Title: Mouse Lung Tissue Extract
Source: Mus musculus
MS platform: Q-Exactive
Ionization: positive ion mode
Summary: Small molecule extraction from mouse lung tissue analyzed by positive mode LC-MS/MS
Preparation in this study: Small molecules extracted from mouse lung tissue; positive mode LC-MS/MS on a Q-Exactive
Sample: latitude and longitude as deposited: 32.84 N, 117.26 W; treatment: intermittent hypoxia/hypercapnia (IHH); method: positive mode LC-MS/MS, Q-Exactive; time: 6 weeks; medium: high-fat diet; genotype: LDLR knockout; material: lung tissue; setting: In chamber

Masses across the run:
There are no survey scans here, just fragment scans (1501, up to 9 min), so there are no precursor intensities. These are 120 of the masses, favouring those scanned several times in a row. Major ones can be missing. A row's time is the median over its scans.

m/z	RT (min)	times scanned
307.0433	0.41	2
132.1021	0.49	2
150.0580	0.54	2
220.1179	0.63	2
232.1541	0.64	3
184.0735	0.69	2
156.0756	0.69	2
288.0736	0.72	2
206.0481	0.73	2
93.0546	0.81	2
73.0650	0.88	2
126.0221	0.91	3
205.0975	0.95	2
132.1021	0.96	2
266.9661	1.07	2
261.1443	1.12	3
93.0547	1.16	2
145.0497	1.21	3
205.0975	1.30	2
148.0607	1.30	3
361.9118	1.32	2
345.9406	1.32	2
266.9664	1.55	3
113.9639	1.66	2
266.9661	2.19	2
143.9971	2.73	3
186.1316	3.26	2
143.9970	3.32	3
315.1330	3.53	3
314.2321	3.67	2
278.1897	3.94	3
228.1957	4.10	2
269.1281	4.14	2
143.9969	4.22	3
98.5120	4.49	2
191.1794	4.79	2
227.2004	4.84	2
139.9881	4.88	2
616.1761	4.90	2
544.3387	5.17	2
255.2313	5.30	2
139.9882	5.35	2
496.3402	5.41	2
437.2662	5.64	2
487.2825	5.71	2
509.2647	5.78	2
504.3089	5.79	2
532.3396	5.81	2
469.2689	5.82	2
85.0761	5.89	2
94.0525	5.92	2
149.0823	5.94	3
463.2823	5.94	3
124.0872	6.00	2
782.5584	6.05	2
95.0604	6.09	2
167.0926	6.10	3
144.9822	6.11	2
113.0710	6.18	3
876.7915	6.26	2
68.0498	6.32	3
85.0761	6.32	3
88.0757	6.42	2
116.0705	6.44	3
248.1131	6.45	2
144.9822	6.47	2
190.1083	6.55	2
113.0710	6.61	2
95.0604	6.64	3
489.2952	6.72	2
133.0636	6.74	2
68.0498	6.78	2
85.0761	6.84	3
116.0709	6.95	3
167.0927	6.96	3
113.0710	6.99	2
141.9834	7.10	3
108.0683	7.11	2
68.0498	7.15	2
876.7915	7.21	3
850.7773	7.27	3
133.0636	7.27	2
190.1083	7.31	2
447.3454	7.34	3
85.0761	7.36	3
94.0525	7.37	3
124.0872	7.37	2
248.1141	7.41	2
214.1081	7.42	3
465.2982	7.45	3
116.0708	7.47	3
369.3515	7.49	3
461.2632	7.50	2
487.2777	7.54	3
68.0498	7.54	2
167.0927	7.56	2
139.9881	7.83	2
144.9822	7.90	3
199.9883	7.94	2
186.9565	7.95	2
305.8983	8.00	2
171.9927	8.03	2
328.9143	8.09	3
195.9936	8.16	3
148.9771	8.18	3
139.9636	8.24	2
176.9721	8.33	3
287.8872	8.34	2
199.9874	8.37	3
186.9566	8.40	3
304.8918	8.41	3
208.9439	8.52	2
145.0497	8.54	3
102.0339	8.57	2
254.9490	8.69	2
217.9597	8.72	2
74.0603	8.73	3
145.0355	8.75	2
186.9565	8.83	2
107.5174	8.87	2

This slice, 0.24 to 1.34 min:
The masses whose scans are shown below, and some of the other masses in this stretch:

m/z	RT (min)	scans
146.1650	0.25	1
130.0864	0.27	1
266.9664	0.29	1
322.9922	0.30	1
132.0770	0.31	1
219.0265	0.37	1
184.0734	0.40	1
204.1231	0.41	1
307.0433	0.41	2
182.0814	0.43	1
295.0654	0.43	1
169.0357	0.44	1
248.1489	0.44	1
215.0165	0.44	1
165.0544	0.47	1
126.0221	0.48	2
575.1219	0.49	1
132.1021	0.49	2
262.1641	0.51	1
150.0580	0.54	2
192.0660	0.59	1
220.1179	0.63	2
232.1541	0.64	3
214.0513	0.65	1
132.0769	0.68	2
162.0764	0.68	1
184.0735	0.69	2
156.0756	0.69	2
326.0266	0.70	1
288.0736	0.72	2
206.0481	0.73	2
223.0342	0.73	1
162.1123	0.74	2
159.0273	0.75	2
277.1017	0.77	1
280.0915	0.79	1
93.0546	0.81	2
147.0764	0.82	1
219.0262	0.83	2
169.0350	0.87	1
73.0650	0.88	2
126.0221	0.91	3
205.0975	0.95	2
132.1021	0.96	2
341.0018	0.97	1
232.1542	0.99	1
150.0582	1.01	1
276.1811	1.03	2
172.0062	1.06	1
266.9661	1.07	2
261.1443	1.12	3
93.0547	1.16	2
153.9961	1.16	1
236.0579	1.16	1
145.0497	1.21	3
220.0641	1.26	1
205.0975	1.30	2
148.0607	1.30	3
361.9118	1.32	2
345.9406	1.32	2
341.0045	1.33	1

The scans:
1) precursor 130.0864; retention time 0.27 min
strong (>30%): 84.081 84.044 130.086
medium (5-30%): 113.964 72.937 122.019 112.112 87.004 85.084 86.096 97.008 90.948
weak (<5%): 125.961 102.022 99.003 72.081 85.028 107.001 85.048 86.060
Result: Ion formula C6H12NO2+; adduct and structure open. This scan alone may not settle the call. Estimated probability 0.98.
Annotated peaks: 84.044 = C4H6NO+ (loss of C2H6O); 84.081 = C5H10N+ (loss of CH2O2); 86.096 = C5H12N+ (loss of CO2); 130.086 = C6H12NO2+ precursor

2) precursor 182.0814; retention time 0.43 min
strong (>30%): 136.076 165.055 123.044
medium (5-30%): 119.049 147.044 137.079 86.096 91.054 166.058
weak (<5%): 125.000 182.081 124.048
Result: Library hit: Tyrosine; C9H11NO3; [M+H]+; NC(Cc1ccc(O)cc1)C(=O)O. Class: Organic acids and derivatives > Carboxylic acids and derivatives.
Annotated peaks: 91.054 = C7H7+ (loss of C2H5NO3); 119.049 = C8H7O+ (loss of CH5NO2); 123.044 = C7H7O2+ (loss of C2H5NO); 136.076 = C8H10NO+ (loss of CH2O2); 147.044 = C9H7O2+ (loss of H2O + NH3); 165.055 = C9H9O3+ (loss of NH3); 182.081 = C9H12NO3+ precursor

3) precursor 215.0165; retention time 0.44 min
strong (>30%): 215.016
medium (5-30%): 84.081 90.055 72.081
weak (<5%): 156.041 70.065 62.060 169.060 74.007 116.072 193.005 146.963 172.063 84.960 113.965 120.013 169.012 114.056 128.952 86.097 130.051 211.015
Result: Losses from the precursor: CH2O2 to 169.012. No confident formula. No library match.

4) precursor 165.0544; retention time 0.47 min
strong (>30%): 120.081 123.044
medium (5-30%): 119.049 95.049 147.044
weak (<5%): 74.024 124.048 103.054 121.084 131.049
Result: Elutes with scan 2, and the two masses fit one molecule, C9H11NO3, as [M+H]+ there and [M+H-NH3]+ here. Without that clue: Losses from the precursor: C2H2O to 123.044, CH2O2 to 119.049. No confident formula. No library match.

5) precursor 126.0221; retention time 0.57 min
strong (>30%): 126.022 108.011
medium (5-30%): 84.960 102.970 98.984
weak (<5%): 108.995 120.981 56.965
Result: Best structure, with high confidence: Taurine, NCCS(=O)(=O)O (C2H7NO3S, [M+H]+). Estimated probability 0.93. Class: Organic sulfonic acids and derivatives.
Structure candidates for C2H7NO3S [M+H]+, most likely first: Taurine, NCCS(=O)(=O)O 0.93; none of these 0.07
Annotated peaks: 108.011 = C2H6NO2S+ (loss of H2O); 108.995 = C2H5O3S+ (loss of NH3); 126.022 = C2H8NO3S+ precursor

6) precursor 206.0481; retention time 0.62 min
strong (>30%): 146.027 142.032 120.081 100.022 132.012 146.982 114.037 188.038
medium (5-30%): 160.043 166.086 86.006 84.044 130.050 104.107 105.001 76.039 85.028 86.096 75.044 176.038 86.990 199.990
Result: C7H12NO4S+; most likely C7H11NO4S as [M+H]+. No structure assigned. Estimated probability 0.77. Class: Carboxylic acids and derivatives.
Structure candidates for C7H11NO4S [M+H]+, most likely first: CC(C(=O)O)C1NC(C(=O)O)CS1 (in silico) 0.07; O=C(O)CCC1NC(C(=O)O)CS1 (in silico) 0.07; none of these 0.86
Annotated peaks: 75.044 = C3H7O2+ (loss of C4H5NO2S); 76.039 = C2H6NO2+ (loss of C5H6O2S); 84.044 = C4H6NO+ (loss of C3H6O3S); 85.028 = C4H5O2+ (loss of C3H7NO2S); 86.006 = C3H4NS+ (loss of C4H8O4); 86.096 = C5H12N+ (loss of C2O4S); 86.990 = C3H3OS+ (loss of C4H9NO3); 100.022 = C4H6NS+ (loss of C3H6O4); 105.001 = C3H5O2S+ (loss of C4H7NO2); 114.037 = C5H8NS+ (loss of C2H4O4); 130.050 = C5H8NO3+ (loss of C2H4OS); 132.012 = C4H6NO2S+ (loss of C3H6O2); 142.032 = C6H8NOS+ (loss of CH2O2 + H2O); 146.027 = C5H8NO2S+ (loss of C2H4O2); 160.043 = C6H10NO2S+ (loss of CH2O2); 176.038 = C6H10NO3S+ (loss of CH2O); 188.038 = C7H10NO3S+ (loss of H2O)

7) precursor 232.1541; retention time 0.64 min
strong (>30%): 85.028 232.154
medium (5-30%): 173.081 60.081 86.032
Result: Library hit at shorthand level: CAR 4:0 | C11H21NO4 | [M+H]+.
Annotated peaks: 60.081 = C3H10N+ (loss of C8H12O4); 85.028 = C4H5O2+ (loss of C7H17NO2); 173.081 = C8H13O4+ (loss of C3H9N); 232.154 = C11H22NO4+ precursor

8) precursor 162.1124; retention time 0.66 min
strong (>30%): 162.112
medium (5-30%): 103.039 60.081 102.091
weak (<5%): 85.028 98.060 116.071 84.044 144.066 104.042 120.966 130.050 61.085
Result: Ion formula C7H16NO3+; adduct and structure open. Estimated probability 1.00.
Annotated peaks: 60.081 = C3H10N+ (loss of C4H6O3); 84.044 = C4H6NO+; 85.028 = C4H5O2+; 98.060 = C5H8NO+; 102.091 = C5H12NO+ (loss of C2H4O2); 103.039 = C4H7O3+ (loss of C3H9N); 116.071 = C5H10NO2+ (loss of C2H6O); 162.112 = C7H16NO3+ precursor

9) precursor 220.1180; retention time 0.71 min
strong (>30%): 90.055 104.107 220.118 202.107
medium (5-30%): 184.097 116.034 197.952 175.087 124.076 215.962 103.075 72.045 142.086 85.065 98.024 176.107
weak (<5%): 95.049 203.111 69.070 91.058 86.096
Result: Level 3: C9H17NO5 | [M+H]+ | pantothenic acid or isomer | CC(C)(CO)C(O)C(=O)NCCC(=O)O.
Annotated peaks: 69.070 = C5H9+ (loss of C4H9NO5); 72.045 = C3H6NO+ (loss of C6H12O4); 85.065 = C5H9O+ (loss of C4H9NO4); 86.096 = C5H12N+ (loss of C4H6O5); 90.055 = C3H8NO2+ (loss of C6H10O3); 95.049 = C6H7O+; 98.024 = C4H4NO2+; 103.075 = C5H11O2+ (loss of C4H7NO3); 116.034 = C4H6NO3+ (loss of C5H12O2); 124.076 = C7H10NO+; 142.086 = C7H12NO2+ (loss of C2H6O3); 184.097 = C9H14NO3+ (loss of 2 H2O); 202.107 = C9H16NO4+ (loss of H2O); 220.118 = C9H18NO5+ precursor

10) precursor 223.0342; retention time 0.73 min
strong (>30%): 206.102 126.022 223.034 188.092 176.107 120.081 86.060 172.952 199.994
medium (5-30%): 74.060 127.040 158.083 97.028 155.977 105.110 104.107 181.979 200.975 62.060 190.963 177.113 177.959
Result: No confident formula. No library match.

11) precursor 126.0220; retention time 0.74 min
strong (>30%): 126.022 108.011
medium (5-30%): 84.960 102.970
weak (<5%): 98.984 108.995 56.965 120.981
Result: Best structure, with high confidence: Taurine, NCCS(=O)(=O)O (C2H7NO3S, [M+H]+). Estimated probability 0.93. Class: Organic sulfonic acids and derivatives.
Structure candidates for C2H7NO3S [M+H]+, most likely first: Taurine, NCCS(=O)(=O)O 0.93; none of these 0.07
Annotated peaks: 108.011 = C2H6NO2S+ (loss of H2O); 126.022 = C2H8NO3S+ precursor

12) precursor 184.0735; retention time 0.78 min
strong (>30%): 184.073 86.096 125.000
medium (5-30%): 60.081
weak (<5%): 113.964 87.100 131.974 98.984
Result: [M]+, C5H15NO4P, C[N+](C)(C)CCOP(=O)(O)O, Phosphocholine [level 2]. Compound class: Organic nitrogen compounds / Organonitrogen compounds.
Annotated peaks: 60.081 = C3H10N+ protonated trimethylamine; 86.096 = C5H12N+ (loss of H3PO4); 98.984 = H4O4P+ (loss of C5H11N); 125.000 = C2H6O4P+ (loss of C3H9N); 184.073 = C5H15NO4P+ precursor

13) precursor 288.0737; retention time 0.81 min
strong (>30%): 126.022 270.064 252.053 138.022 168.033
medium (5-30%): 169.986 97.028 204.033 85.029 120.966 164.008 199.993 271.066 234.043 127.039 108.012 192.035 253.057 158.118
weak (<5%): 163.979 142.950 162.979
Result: C8H18NO8S+; most likely C8H17NO8S as [M+H]+. No structure assigned. This scan alone may not settle the call. Estimated probability 0.85.
Structure candidates for C8H17NO8S [M+H]+, most likely first: O=C(CNCCS(=O)(=O)O)C(O)C(O)C(O)CO 0.19; O=CC(NCCS(=O)(=O)O)C(O)C(O)C(O)CO (in silico) 0.10; none of these 0.71
Annotated peaks: 85.029 = C4H5O2+; 97.028 = C5H5O2+; 108.012 = C2H6NO2S+ (loss of C6H12O6); 126.022 = C2H8NO3S+ (loss of C6H10O5); 127.039 = C6H7O3+; 138.022 = C3H8NO3S+ (loss of C5H10O5); 158.118 = C8H16NO2+ (loss of H2O6S); 168.033 = C4H10NO4S+ (loss of C4H8O4); 204.033 = C7H10NO4S+; 234.043 = C8H12NO5S+ (loss of 3 H2O); 252.053 = C8H14NO6S+ (loss of 2 H2O); 270.064 = C8H16NO7S+ (loss of H2O)

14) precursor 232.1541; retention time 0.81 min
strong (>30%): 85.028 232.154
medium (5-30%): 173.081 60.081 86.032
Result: Lipid CAR 4:0 (C11H21NO4, [M+H]+), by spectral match. Compound class: acylcarnitine.
Annotated peaks: 60.081 = C3H10N+ (loss of C8H12O4); 85.028 = C4H5O2+ (loss of C7H17NO2); 173.081 = C8H13O4+ (loss of C3H9N); 232.154 = C11H22NO4+ precursor

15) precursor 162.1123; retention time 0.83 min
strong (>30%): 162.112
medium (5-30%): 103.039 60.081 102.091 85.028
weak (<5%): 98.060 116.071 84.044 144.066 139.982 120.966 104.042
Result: Ion formula C7H16NO3+; adduct and structure open. Estimated probability 1.00.
Annotated peaks: 60.081 = C3H10N+ (loss of C4H6O3); 84.044 = C4H6NO+; 85.028 = C4H5O2+; 98.060 = C5H8NO+; 102.091 = C5H12NO+ (loss of C2H4O2); 103.039 = C4H7O3+ (loss of C3H9N); 116.071 = C5H10NO2+ (loss of C2H6O); 162.112 = C7H16NO3+ precursor

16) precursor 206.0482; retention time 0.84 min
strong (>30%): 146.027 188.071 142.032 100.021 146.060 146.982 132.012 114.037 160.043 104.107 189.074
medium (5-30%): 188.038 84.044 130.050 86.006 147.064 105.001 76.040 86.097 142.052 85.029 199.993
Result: Ion formula C7H12NO4S+; adduct and structure open. Estimated probability 0.97. Class: Carboxylic acids and derivatives.
Structure candidates for C7H11NO4S [M+H]+, most likely first: O=C(O)CCC1NC(C(=O)O)CS1 (in silico) 0.07; CC(C(=O)O)C1NC(C(=O)O)CS1 (in silico) 0.06; none of these 0.87
Annotated peaks: 76.040 = C2H6NO2+ (loss of C5H6O2S); 84.044 = C4H6NO+ (loss of C3H6O3S); 85.029 = C4H5O2+ (loss of C3H7NO2S); 86.006 = C3H4NS+ (loss of C4H8O4); 86.097 = C5H12N+ (loss of C2O4S); 100.021 = C4H6NS+ (loss of C3H6O4); 105.001 = C3H5O2S+ (loss of C4H7NO2); 114.037 = C5H8NS+ (loss of C2H4O4); 130.050 = C5H8NO3+ (loss of C2H4OS); 132.012 = C4H6NO2S+ (loss of C3H6O2); 142.032 = C6H8NOS+ (loss of CH2O2 + H2O); 146.027 = C5H8NO2S+ (loss of C2H4O2); 160.043 = C6H10NO2S+ (loss of CH2O2); 188.038 = C7H10NO3S+ (loss of H2O)

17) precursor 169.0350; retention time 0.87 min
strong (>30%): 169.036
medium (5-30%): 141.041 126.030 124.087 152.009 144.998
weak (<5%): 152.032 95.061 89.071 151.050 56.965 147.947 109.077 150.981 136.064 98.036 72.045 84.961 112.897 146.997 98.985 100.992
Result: Likely Uric acid, O=c1[nH]c(=O)c2[nH]c(O)nc2[nH]1 (C5H4N4O3, [M+H]+). Estimated probability 0.80.
Structure candidates for C5H4N4O3 [M+H]+, most likely first: Uric acid, O=c1[nH]c(=O)c2[nH]c(O)nc2[nH]1 0.80; none of these 0.20
Annotated peaks: 98.036 = C3H4N3O+ (loss of C2HNO2); 126.030 = C4H4N3O2+ (loss of HNCO); 141.041 = C4H5N4O2+ (loss of CO); 152.032 = C5H4N4O2+•; 169.036 = C5H5N4O3+ precursor

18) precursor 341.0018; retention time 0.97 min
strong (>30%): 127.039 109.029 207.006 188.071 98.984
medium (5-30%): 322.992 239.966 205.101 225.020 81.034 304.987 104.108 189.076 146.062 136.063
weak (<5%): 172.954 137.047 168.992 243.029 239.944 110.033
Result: C6H15O12P2+; most likely C6H14O12P2 as [M+H]+. No structure assigned. Estimated probability 0.99. Class: Organooxygen compounds.
Structure candidates for C6H14O12P2 [M+H]+, most likely first: 1,6-di-O-phosphono-fructose, O=C(COP(=O)(O)O)C(O)C(O)C(O)COP(=O)(O)O 0.27; O=C(C(CO)OP(=O)(O)O)C(O)C(O)COP(=O)(O)O 0.14; Fosfructose, O=P(O)(O)OCC1OC(O)(COP(=O)(O)O)C(O)C1O 0.13; O=C(CO)C(OP(=O)(O)O)C(O)C(O)COP(=O)(O)O 0.10; O=CC(O)(COP(=O)(O)O)C(O)C(O)COP(=O)(O)O 0.09; none of these 0.27
Annotated peaks: 81.034 = C5H5O+; 98.984 = H4O4P+; 109.029 = C6H5O2+; 127.039 = C6H7O3+; 239.966 = C5H5O9P+•; 322.992 = C6H13O11P2+ (loss of H2O)

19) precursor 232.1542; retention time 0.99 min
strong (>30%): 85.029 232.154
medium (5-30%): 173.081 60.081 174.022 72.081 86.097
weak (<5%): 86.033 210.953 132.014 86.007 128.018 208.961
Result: CAR 4:0, C11H21NO4, [M+H]+; acylcarnitine by its class-specific fragments.
Annotated peaks: 60.081 = C3H10N+ (loss of C8H12O4); 72.081 = C4H10N+ (loss of C7H12O4); 85.029 = C4H5O2+ (loss of C7H17NO2); 86.097 = C5H12N+ (loss of C6H10O4); 173.081 = C8H13O4+ (loss of C3H9N); 232.154 = C11H22NO4+ precursor

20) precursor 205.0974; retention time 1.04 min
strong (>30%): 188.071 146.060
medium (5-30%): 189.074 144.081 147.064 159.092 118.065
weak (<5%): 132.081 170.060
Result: Putatively Tryptophan (C11H12N2O2, [M+H]+): NC(Cc1c[nH]c2ccccc12)C(=O)O The isomer O=C(O)CNCc1c[nH]c2ccccc12 fits about as well.
Annotated peaks: 118.065 = C8H8N+ (loss of C3H5NO2); 132.081 = C9H10N+ (loss of C2H3NO2); 144.081 = C10H10N+ (loss of CH3NO2); 146.060 = C9H8NO+ (loss of C2H5NO); 159.092 = C10H11N2+ (loss of CH2O2); 170.060 = C11H8NO+ (loss of H2O + NH3); 188.071 = C11H10NO2+ (loss of NH3)

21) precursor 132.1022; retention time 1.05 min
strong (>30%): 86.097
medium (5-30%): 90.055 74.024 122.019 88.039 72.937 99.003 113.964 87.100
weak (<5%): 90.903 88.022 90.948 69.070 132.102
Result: C6H14NO2+; most likely C6H13NO2 as [M+H]+. No structure assigned. Estimated probability 0.95. Class: Carboxylic acids and derivatives.
Structure candidates for C6H13NO2 [M+H]+, most likely first: Leucine, CC(C)CC(N)C(=O)O 0.29; Isoleucine, CCC(C)C(N)C(=O)O 0.13; Norleucine, CCCCC(N)C(=O)O 0.03; none of these 0.55
Annotated peaks: 74.024 = C2H4NO2+ (loss of C4H10); 86.097 = C5H12N+ (loss of CH2O2); 88.039 = C3H6NO2+ (loss of C3H8); 90.055 = C3H8NO2+ (loss of C3H6); 132.102 = C6H14NO2+ precursor

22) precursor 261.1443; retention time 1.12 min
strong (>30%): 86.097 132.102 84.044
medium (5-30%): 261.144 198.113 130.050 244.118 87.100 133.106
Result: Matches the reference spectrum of gamma-Glutamylleucine. Formula C11H20N2O5, ion [M+H]+, structure CC(C)CC(NC(=O)CCC(N)C(=O)O)C(=O)O. Isomers are not excluded. Belongs to Carboxylic acids and derivatives.
Annotated peaks: 84.044 = C4H6NO+ (loss of C7H15NO4); 86.097 = C5H12N+ (loss of C6H9NO5); 130.050 = C5H8NO3+ (loss of C6H13NO2); 132.102 = C6H14NO2+ (loss of C5H7NO3); 198.113 = C10H16NO3+ (loss of CH5NO2); 244.118 = C11H18NO5+ (loss of NH3); 261.144 = C11H21N2O5+ precursor

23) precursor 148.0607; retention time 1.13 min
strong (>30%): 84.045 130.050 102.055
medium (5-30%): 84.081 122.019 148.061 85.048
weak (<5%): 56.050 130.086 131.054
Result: C5H9NO4, seen as [M+H]+. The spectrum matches glutamic acid, NC(CCC(=O)O)C(=O)O (MSI level 2). Regioisomers cannot be ruled out by MS2. Belongs to Carboxylic acids and derivatives.
Annotated peaks: 56.050 = C3H6N+ (loss of C2H4O4); 84.045 = C4H6NO+ (loss of CH2O2 + H2O); 102.055 = C4H8NO2+ (loss of CH2O2); 130.050 = C5H8NO3+ (loss of H2O); 148.061 = C5H10NO4+ precursor

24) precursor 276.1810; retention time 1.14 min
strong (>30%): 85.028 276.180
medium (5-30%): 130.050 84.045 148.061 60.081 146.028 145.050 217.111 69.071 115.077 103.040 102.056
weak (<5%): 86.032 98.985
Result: Level 3: CAR 6:0;O | C13H25NO5 | [M+H]+.
Annotated peaks: 60.081 = C3H10N+; 69.071 = C5H9+; 84.045 = C4H6NO+ (loss of C9H20O4); 85.028 = C4H5O2+ (loss of C9H21NO3); 102.056 = C4H8NO2+ (loss of C9H18O3); 103.040 = C4H7O3+ (loss of C9H19NO2); 130.050 = C5H8NO3+ (loss of C8H18O2); 145.050 = C6H9O4+ (loss of C7H17NO); 148.061 = C5H10NO4+ (loss of C8H16O); 276.180 = C13H26NO5+ precursor

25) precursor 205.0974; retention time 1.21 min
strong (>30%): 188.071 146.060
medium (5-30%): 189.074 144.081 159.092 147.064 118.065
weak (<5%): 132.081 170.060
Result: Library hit: Tryptophan; C11H12N2O2; [M+H]+; c1(CC(N)C(=O)O)c[nH]c2ccccc12. The isomer O=C(O)CNCc1c[nH]c2ccccc12 fits about as well. (Organoheterocyclic compounds / Indoles and derivatives).
Annotated peaks: 118.065 = C8H8N+ (loss of C3H5NO2); 132.081 = C9H10N+ (loss of C2H3NO2); 144.081 = C10H10N+ (loss of CH3NO2); 146.060 = C9H8NO+ (loss of C2H5NO); 159.092 = C10H11N2+ (loss of CH2O2); 170.060 = C11H8NO+ (loss of H2O + NH3); 188.071 = C11H10NO2+ (loss of NH3)

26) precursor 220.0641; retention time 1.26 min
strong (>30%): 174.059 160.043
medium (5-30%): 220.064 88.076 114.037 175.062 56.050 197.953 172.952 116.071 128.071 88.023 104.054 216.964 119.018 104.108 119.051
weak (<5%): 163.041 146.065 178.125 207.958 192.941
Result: C8H14NO4S+; most likely C8H13NO4S as [M+H]+. No structure assigned. Estimated probability 0.96. Class: Carboxylic acids and derivatives.
Structure candidates for C8H13NO4S [M+H]+, most likely first: COC(=O)C(C)N1CSCC1C(=O)O (in silico) 0.16; none of these 0.84
Annotated peaks: 56.050 = C3H6N+ (loss of C5H8O4S); 88.023 = C3H6NS+ (loss of C5H8O4); 88.076 = C4H10NO+ (loss of C4H4O3S); 104.108 = C5H14NO+ (loss of C3O3S); 114.037 = C5H8NS+ (loss of C3H6O4); 116.071 = C5H10NO2+ (loss of C3H4O2S); 128.071 = C6H10NO2+ (loss of C2H4O2S); 160.043 = C6H10NO2S+ (loss of C2H4O2); 163.041 = C6H11O3S+ (loss of C2H3NO); 174.059 = C7H12NO2S+ (loss of CH2O2); 220.064 = C8H14NO4S+ precursor

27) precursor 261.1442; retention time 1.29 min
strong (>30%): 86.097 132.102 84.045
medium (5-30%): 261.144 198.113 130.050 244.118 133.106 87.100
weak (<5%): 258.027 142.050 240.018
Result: gamma-Glutamylleucine, C11H20N2O5, [M+H]+, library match (level 2). SMILES CC(C)CC(NC(=O)CCC(N)C(=O)O)C(=O)O No standard was run, so an isomer is possible.
Annotated peaks: 84.045 = C4H6NO+ (loss of C7H15NO4); 86.097 = C5H12N+ (loss of C6H9NO5); 130.050 = C5H8NO3+ (loss of C6H13NO2); 132.102 = C6H14NO2+ (loss of C5H7NO3); 142.050 = C6H8NO3+ (loss of C5H13NO2); 198.113 = C10H16NO3+ (loss of CH5NO2); 244.118 = C11H18NO5+ (loss of NH3); 261.144 = C11H21N2O5+ precursor

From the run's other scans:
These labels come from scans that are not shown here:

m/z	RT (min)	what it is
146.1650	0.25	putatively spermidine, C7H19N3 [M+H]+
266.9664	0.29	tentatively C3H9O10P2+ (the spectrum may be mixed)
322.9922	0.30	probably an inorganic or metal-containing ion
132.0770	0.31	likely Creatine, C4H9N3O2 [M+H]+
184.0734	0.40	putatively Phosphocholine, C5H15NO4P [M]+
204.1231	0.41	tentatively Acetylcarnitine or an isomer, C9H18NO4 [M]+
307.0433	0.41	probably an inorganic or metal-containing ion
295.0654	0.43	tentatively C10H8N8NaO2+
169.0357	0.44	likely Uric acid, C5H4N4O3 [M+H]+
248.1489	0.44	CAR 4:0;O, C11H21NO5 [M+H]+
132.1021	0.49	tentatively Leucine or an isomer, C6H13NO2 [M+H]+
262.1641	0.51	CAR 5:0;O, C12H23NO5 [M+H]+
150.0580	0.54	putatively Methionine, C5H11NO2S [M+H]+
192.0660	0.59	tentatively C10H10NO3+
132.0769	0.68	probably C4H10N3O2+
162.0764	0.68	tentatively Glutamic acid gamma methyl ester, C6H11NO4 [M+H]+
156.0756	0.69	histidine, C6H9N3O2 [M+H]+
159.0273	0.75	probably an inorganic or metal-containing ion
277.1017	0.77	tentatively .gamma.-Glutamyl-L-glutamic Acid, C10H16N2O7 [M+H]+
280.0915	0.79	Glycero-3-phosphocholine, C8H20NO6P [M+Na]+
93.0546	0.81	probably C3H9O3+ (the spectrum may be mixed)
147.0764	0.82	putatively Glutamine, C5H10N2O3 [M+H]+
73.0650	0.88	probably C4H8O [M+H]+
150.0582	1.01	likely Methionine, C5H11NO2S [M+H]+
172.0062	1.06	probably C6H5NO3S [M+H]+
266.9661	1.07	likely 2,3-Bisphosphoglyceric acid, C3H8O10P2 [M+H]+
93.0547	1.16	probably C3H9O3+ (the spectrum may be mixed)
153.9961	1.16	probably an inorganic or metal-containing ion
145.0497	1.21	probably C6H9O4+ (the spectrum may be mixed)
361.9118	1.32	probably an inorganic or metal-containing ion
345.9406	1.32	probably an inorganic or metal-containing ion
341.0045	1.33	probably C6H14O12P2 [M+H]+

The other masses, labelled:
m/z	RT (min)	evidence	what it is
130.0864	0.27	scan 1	probably C6H12NO2+
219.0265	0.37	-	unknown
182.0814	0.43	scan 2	putatively Tyrosine, C9H11NO3 [M+H]+
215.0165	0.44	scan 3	unknown
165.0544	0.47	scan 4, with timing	probably [M+H-NH3]+ of the molecule that gives 182.0814 (putatively Tyrosine)
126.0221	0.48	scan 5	Taurine, C2H7NO3S [M+H]+
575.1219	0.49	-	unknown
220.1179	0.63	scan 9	tentatively pantothenic acid or an isomer, C9H17NO5 [M+H]+
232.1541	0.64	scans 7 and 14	putatively CAR 4:0, C11H21NO4 [M+H]+
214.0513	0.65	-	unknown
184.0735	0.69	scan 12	putatively Phosphocholine, C5H15NO4P [M]+
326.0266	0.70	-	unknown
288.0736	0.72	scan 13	probably C8H17NO8S [M+H]+
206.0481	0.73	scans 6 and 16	probably C7H11NO4S [M+H]+
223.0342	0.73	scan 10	unknown
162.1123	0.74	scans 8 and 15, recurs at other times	C7H16NO3+ (perhaps background, or a peak's tail)
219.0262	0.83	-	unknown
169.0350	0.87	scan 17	likely Uric acid, C5H4N4O3 [M+H]+
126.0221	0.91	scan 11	Taurine, C2H7NO3S [M+H]+
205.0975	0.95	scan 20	putatively Tryptophan or an isomer, C11H12N2O2 [M+H]+
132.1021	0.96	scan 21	probably C6H13NO2 [M+H]+
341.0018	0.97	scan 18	probably C6H14O12P2 [M+H]+
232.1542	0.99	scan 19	CAR 4:0, C11H21NO4 [M+H]+
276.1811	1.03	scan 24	CAR 6:0;O, C13H25NO5 [M+H]+
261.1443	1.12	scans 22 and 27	putatively gamma-Glutamylleucine or an isomer, C11H20N2O5 [M+H]+
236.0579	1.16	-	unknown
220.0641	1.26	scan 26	probably C8H13NO4S [M+H]+
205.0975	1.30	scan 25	putatively Tryptophan or an isomer, C11H12N2O2 [M+H]+
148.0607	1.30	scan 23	putatively glutamic acid, C5H9NO4 [M+H]+

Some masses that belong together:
- At 0.43 min, 2 masses probably come from one molecule, putatively Tyrosine (C9H11NO3): 182.0814 [M+H]+ and 165.0544 [M+H-NH3]+.